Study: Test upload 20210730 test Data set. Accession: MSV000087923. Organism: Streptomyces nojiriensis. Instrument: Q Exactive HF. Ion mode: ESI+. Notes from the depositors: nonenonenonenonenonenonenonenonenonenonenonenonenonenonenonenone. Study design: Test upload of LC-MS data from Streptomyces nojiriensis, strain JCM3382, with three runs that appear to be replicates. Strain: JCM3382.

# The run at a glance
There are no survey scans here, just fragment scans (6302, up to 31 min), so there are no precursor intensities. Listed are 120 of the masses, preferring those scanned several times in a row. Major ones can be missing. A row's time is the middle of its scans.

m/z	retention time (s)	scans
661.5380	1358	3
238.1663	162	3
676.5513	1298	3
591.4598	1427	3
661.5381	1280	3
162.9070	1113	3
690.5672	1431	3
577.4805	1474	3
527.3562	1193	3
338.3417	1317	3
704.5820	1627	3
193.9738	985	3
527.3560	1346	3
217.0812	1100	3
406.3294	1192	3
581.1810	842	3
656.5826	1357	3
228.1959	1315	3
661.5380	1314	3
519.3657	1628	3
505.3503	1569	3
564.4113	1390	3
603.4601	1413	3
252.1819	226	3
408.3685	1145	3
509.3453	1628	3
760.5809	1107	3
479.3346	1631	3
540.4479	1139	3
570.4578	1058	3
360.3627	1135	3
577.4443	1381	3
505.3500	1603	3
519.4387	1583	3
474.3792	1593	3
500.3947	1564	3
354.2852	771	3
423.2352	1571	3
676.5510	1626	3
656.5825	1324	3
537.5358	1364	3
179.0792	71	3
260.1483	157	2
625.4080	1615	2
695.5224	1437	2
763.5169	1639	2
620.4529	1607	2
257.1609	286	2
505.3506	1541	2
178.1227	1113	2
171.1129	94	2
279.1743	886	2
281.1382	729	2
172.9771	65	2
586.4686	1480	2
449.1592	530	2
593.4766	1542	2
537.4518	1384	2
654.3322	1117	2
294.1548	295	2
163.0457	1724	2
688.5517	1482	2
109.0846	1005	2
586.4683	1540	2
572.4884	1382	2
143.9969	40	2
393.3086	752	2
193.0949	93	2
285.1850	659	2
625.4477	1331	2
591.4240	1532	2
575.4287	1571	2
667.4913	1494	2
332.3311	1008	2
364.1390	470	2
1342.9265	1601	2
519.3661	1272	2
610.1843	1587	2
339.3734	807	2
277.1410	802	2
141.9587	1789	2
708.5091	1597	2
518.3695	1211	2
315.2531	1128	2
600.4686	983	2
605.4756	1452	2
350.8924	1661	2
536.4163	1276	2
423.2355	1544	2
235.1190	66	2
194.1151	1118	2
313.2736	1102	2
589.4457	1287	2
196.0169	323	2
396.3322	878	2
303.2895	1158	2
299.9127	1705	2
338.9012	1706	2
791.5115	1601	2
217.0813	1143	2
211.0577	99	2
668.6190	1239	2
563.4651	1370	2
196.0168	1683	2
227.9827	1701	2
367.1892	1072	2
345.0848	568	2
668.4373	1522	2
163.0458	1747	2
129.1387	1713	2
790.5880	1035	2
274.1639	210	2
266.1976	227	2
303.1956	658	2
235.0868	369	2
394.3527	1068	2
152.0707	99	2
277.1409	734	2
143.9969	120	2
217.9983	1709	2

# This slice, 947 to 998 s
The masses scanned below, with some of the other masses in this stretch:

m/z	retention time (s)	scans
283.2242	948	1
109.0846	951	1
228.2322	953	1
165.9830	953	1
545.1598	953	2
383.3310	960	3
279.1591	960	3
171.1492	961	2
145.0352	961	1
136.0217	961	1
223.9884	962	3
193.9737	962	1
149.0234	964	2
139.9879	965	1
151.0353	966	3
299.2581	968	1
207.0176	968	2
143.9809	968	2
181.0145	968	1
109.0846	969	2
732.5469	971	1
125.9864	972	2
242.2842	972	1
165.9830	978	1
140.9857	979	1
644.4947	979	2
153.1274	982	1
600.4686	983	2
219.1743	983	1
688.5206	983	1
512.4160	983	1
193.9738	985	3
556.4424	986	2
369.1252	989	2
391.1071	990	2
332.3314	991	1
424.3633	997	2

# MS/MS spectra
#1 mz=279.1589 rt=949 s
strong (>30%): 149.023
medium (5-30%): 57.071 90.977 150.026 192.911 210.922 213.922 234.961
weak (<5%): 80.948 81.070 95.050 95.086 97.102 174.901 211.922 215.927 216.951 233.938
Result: Formula candidates: C16H23O4+ 0.21. By mass alone: 149.023 C8H5O3+. Often a marker: 149.023 (phthalate); isomers are possible.

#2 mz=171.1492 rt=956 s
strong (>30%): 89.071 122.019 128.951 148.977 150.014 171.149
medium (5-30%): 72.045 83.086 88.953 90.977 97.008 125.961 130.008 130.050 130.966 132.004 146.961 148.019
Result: Best ion formula, uncertain: C9H19N2O+. This spectrum alone may not be enough to confirm it. Some main peaks are unassigned, so the spectrum may be mixed.

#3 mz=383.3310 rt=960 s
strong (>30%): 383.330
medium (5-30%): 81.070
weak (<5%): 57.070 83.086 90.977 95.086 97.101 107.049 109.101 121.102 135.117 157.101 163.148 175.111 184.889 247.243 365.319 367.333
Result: Likely formula C27H42O ([M+H]+, ion C27H43O+). Estimated probability 0.77. Class: Steroids and steroid derivatives.
Structure candidates, most likely first: 3,5-cholestadien-7-one, CC(C)CCCC(C)C1CCC2C3C(=O)C=C4C=CCCC4(C)C3CCC12C as [M+H]+ 0.30; CC(C)CCCC(C)C1CCC2C3=CC=C4CC(=O)CCC4(C)C3CCC21C as [M+H]+ 0.13; 7-Oxocholesterol, CC(C)CCCC(C)C1CCC2C3C(=O)C=C4CC(O)CCC4(C)C3CCC12C as [M+H-H2O]+ 0.04; CC(C)CCCC(C)C1CCC2C3C(C=O)=C4C=CCCC4(C)C3CCC12C as [M+H]+ 0.04; something else 0.49
Fragment ions: 57.070 = C4H9+; 81.070 = C6H9+; 83.086 = C6H11+; 95.086 = C7H11+; 97.101 = C7H13+; 107.049 = C7H7O+; 109.101 = C8H13+; 121.102 = C9H13+; 135.117 = C10H15+; 157.101 = C12H13+; 163.148 = C12H19+; 175.111 = C12H15O+; 247.243 = C18H31+ (C9H12O lost); 383.330 = C27H43O+ (precursor)

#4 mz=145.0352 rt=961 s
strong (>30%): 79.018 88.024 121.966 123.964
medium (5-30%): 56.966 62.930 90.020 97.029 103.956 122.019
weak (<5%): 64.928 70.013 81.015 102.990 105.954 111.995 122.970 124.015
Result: No annotation.

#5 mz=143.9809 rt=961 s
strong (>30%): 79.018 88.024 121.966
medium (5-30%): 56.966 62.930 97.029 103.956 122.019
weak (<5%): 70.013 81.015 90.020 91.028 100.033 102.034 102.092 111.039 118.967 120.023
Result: No annotation.

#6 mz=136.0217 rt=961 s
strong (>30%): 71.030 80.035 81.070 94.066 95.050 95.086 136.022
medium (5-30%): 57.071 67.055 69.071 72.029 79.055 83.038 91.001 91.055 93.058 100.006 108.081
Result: Best ion formula, uncertain: C7H6NS+. This spectrum alone may not be enough to confirm it.

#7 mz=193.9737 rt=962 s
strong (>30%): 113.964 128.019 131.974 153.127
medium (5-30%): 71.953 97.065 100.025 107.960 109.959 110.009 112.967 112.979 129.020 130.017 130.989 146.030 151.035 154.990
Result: Unknown.

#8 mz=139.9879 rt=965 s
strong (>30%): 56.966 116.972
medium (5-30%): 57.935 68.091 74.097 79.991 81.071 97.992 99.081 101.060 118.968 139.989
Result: Reads as inorganic or metal-containing ion. Estimated probability 0.80.

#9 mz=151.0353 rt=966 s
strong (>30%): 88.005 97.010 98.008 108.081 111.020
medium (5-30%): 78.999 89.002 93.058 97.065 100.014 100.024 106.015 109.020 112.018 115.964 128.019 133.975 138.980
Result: No annotation.

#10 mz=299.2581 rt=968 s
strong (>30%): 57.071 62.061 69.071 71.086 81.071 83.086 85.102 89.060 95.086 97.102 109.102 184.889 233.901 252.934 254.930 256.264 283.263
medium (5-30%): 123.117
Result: Ion formula C18H35O3+; adduct and structure open. Estimated probability 0.97.
Fragment ions: 57.071 = C4H9+; 69.071 = C5H9+; 71.086 = C5H11+; 81.071 = C6H9+; 83.086 = C6H11+; 85.102 = C6H13+; 95.086 = C7H11+; 97.102 = C7H13+; 109.102 = C8H13+ (C10H22O3 lost); 123.117 = C9H15+ (C9H20O3 lost)

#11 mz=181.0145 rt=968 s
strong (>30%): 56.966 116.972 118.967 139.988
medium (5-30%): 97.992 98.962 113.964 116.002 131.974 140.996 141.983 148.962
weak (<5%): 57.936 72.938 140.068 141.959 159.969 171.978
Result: Reads as inorganic or metal-containing ion. Estimated probability 0.80.

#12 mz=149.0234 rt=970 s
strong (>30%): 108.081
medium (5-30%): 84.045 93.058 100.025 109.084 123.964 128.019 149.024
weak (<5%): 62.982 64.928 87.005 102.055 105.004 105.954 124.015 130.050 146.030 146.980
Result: Best ion formula, uncertain: C8H5O3+. Possibly formed in the source. Some main peaks are unassigned, so the spectrum may be mixed.

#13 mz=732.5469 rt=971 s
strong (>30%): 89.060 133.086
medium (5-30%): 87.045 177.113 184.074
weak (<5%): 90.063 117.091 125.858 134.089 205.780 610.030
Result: [M+NH4]+ of C36H74O13; a weak lead is CCCCCCCCCCCCOCCOCCOCCOCCOCCOCCOCCOCCOCCOCCOCCOCCO or something close to it. Estimated probability 0.59.
Fragment ions: 87.045 = C4H7O2+; 89.060 = C4H9O2+; 133.086 = C6H13O3+; 177.113 = C8H17O4+

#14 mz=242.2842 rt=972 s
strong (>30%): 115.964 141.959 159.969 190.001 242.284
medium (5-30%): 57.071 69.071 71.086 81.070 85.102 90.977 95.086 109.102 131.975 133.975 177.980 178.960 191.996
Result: Best ion formula, uncertain: C16H36N+. This spectrum alone may not be enough to confirm it. Some main peaks are unassigned, so the spectrum may be mixed.

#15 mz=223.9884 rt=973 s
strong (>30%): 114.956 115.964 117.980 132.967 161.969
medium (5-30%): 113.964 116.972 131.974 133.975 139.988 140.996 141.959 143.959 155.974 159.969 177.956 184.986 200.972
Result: Reads as inorganic or metal-containing ion. Estimated probability 0.80.

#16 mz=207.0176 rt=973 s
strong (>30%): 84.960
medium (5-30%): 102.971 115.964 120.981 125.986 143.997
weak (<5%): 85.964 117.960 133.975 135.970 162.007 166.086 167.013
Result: Reads as inorganic or metal-containing ion. Estimated probability 0.80.

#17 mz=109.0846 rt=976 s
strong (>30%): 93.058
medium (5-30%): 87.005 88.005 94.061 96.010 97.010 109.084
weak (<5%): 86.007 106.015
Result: [M+H]+ of C7H9N, probably N-Methylaniline, CNc1ccccc1. What was isolated is the M+1 isotope of that ion. Estimated probability 0.71.

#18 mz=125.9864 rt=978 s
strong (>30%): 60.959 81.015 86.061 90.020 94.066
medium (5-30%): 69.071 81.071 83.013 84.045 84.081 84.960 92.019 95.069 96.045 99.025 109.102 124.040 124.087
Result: No confident match or formula.

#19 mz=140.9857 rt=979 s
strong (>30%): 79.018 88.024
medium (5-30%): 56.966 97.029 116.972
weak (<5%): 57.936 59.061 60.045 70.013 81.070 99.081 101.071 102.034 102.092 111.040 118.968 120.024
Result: No confident match or formula.

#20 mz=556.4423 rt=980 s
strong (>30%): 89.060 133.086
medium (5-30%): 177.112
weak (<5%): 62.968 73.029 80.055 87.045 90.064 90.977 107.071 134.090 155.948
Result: Likely Octaethylene glycol monododecyl ether, CCCCCCCCCCCCOCCOCCOCCOCCOCCOCCOCCOCCO or a close isomer (C28H58O9, [M+NH4]+). Estimated probability 0.72.
Fragment ions: 87.045 = C4H7O2+; 89.060 = C4H9O2+; 133.086 = C6H13O3+; 177.112 = C8H17O4+

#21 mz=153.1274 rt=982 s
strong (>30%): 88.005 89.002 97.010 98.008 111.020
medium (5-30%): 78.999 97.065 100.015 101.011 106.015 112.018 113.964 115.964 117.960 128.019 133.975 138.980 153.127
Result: Best ion formula, uncertain: C10H17O+. Some main peaks are unassigned, so the spectrum may be mixed.

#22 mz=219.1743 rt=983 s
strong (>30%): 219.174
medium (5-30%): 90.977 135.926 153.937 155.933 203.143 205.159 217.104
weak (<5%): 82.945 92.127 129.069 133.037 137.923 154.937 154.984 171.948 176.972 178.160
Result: Best ion formula, uncertain: C15H23O+. This spectrum alone may not be enough to confirm it.

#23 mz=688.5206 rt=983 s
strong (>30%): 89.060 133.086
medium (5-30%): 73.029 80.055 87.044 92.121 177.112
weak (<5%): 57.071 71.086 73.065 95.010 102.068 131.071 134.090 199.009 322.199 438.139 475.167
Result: Likely formula C34H70O12 ([M+NH4]+, ion C34H74NO12+). Estimated probability 0.85.
Structure candidates for C34H70O12 [M+NH4]+, most likely first: CCCCCCCCCCCCOCCOCCOCCOCCOCCOCCOCCOCCOCCOCCOCCO 0.36; CCCCCCCCCCC(C)OCCOCCOCCOCCOCCOCCOCCOCCOCCOCCOCCO (in silico) 0.04; something else 0.60
Fragment ions: 57.071 = C4H9+; 73.029 = C3H5O2+; 73.065 = C4H9O+; 87.044 = C4H7O2+; 89.060 = C4H9O2+; 133.086 = C6H13O3+; 177.112 = C8H17O4+

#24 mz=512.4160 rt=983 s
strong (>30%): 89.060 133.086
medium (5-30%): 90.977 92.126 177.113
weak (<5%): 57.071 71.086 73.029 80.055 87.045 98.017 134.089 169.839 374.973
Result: [M+NH4]+ of C26H54O8; a weak lead is Dodecylheptaglycol, CCCCCCCCCCCCOCCOCCOCCOCCOCCOCCOCCO or something close to it. Estimated probability 0.55.
Fragment ions: 57.071 = C4H9+; 73.029 = C3H5O2+; 87.045 = C4H7O2+; 89.060 = C4H9O2+; 133.086 = C6H13O3+; 177.113 = C8H17O4+

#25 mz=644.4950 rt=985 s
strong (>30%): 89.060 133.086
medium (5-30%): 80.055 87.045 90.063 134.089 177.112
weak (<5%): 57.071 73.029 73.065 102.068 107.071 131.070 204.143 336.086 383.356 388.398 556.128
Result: Likely formula C32H66O11 ([M+NH4]+, ion C32H70NO11+). Estimated probability 0.86.
Structure candidates for C32H66O11 [M+NH4]+, most likely first: CCCCCCCCCCCCOCCOCCOCCOCCOCCOCCOCCOCCOCCOCCO 0.37; CC(C)CC(C)CC(CC(C)C)OCCOCCOCCOCCOCCOCCOCCOCCOCCOCCO 0.06; CCCCCCCCCCC(C)OCCOCCOCCOCCOCCOCCOCCOCCOCCOCCO (in silico) 0.04; something else 0.53
Fragment ions: 73.029 = C3H5O2+; 87.045 = C4H7O2+; 89.060 = C4H9O2+; 133.086 = C6H13O3+; 177.112 = C8H17O4+

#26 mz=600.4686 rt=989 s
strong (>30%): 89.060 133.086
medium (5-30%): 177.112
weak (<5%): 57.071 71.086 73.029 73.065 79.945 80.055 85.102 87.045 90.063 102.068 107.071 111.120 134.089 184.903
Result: Likely Polidocanol, CCCCCCCCCCCCOCCOCCOCCOCCOCCOCCOCCOCCOCCO or a close isomer (C30H62O10, [M+NH4]+). Estimated probability 0.84.
Fragment ions: 89.060 = C4H9O2+; 133.086 = C6H13O3+; 177.112 = C8H17O4+

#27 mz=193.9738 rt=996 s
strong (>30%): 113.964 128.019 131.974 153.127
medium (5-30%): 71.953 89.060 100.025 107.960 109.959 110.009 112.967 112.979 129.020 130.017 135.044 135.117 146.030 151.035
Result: Unassigned.

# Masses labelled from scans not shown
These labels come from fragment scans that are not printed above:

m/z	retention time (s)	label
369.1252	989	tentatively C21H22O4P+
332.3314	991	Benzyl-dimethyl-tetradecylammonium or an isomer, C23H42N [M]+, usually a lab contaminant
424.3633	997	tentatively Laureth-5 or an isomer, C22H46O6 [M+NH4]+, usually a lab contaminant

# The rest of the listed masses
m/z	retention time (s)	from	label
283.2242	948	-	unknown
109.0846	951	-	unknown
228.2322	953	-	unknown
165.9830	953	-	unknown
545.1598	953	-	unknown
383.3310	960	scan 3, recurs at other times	probably C27H42O [M+H]+ (perhaps background, or a peak's tail)
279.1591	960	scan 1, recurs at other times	unknown (perhaps background, or a peak's tail)
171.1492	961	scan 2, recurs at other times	tentatively C9H19N2O+ (the spectrum may be mixed) (perhaps background, or a peak's tail)
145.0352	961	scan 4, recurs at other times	unknown (perhaps background, or a peak's tail)
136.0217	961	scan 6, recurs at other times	tentatively C7H6NS+ (perhaps background, or a peak's tail)
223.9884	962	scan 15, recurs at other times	probably an inorganic or metal-containing ion (perhaps background, or a peak's tail)
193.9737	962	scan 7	unknown
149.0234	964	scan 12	tentatively C8H5O3+ (the spectrum may be mixed)
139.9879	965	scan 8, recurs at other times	probably an inorganic or metal-containing ion (perhaps background, or a peak's tail)
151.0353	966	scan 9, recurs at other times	unknown (perhaps background, or a peak's tail)
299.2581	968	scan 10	C18H35O3+
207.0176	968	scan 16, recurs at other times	probably an inorganic or metal-containing ion (perhaps background, or a peak's tail)
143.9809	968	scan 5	unknown
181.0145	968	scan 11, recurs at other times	probably an inorganic or metal-containing ion (perhaps background, or a peak's tail)
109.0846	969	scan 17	perhaps an isotope peak of C7H10N+
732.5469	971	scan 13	tentatively CCCCCCCCCCCCOCCOCCOCCOCCOCCOCCOCCOCCOCCOCCOCCOCCO or an isomer, C36H74O13 [M+NH4]+, usually a lab contaminant
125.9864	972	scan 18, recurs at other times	unknown (perhaps background, or a peak's tail)
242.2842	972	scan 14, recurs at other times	tentatively C16H36N+ (the spectrum may be mixed) (perhaps background, or a peak's tail)
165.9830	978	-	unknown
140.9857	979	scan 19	unknown
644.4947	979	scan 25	probably C32H66O11 [M+NH4]+, in a PEG-type series, so probably a contaminant
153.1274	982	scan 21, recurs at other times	tentatively C10H17O+ (the spectrum may be mixed) (perhaps background, or a peak's tail)
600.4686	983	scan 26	likely Polidocanol or an isomer, C30H62O10 [M+NH4]+, usually a lab contaminant
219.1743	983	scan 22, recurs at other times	tentatively C15H23O+ (perhaps background, or a peak's tail)
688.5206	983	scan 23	probably C34H70O12 [M+NH4]+, in a PEG-type series, so probably a contaminant
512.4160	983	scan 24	tentatively Dodecylheptaglycol or an isomer, C26H54O8 [M+NH4]+, usually a lab contaminant
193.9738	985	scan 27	unknown
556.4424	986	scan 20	likely Octaethylene glycol monododecyl ether or an isomer, C28H58O9 [M+NH4]+, usually a lab contaminant
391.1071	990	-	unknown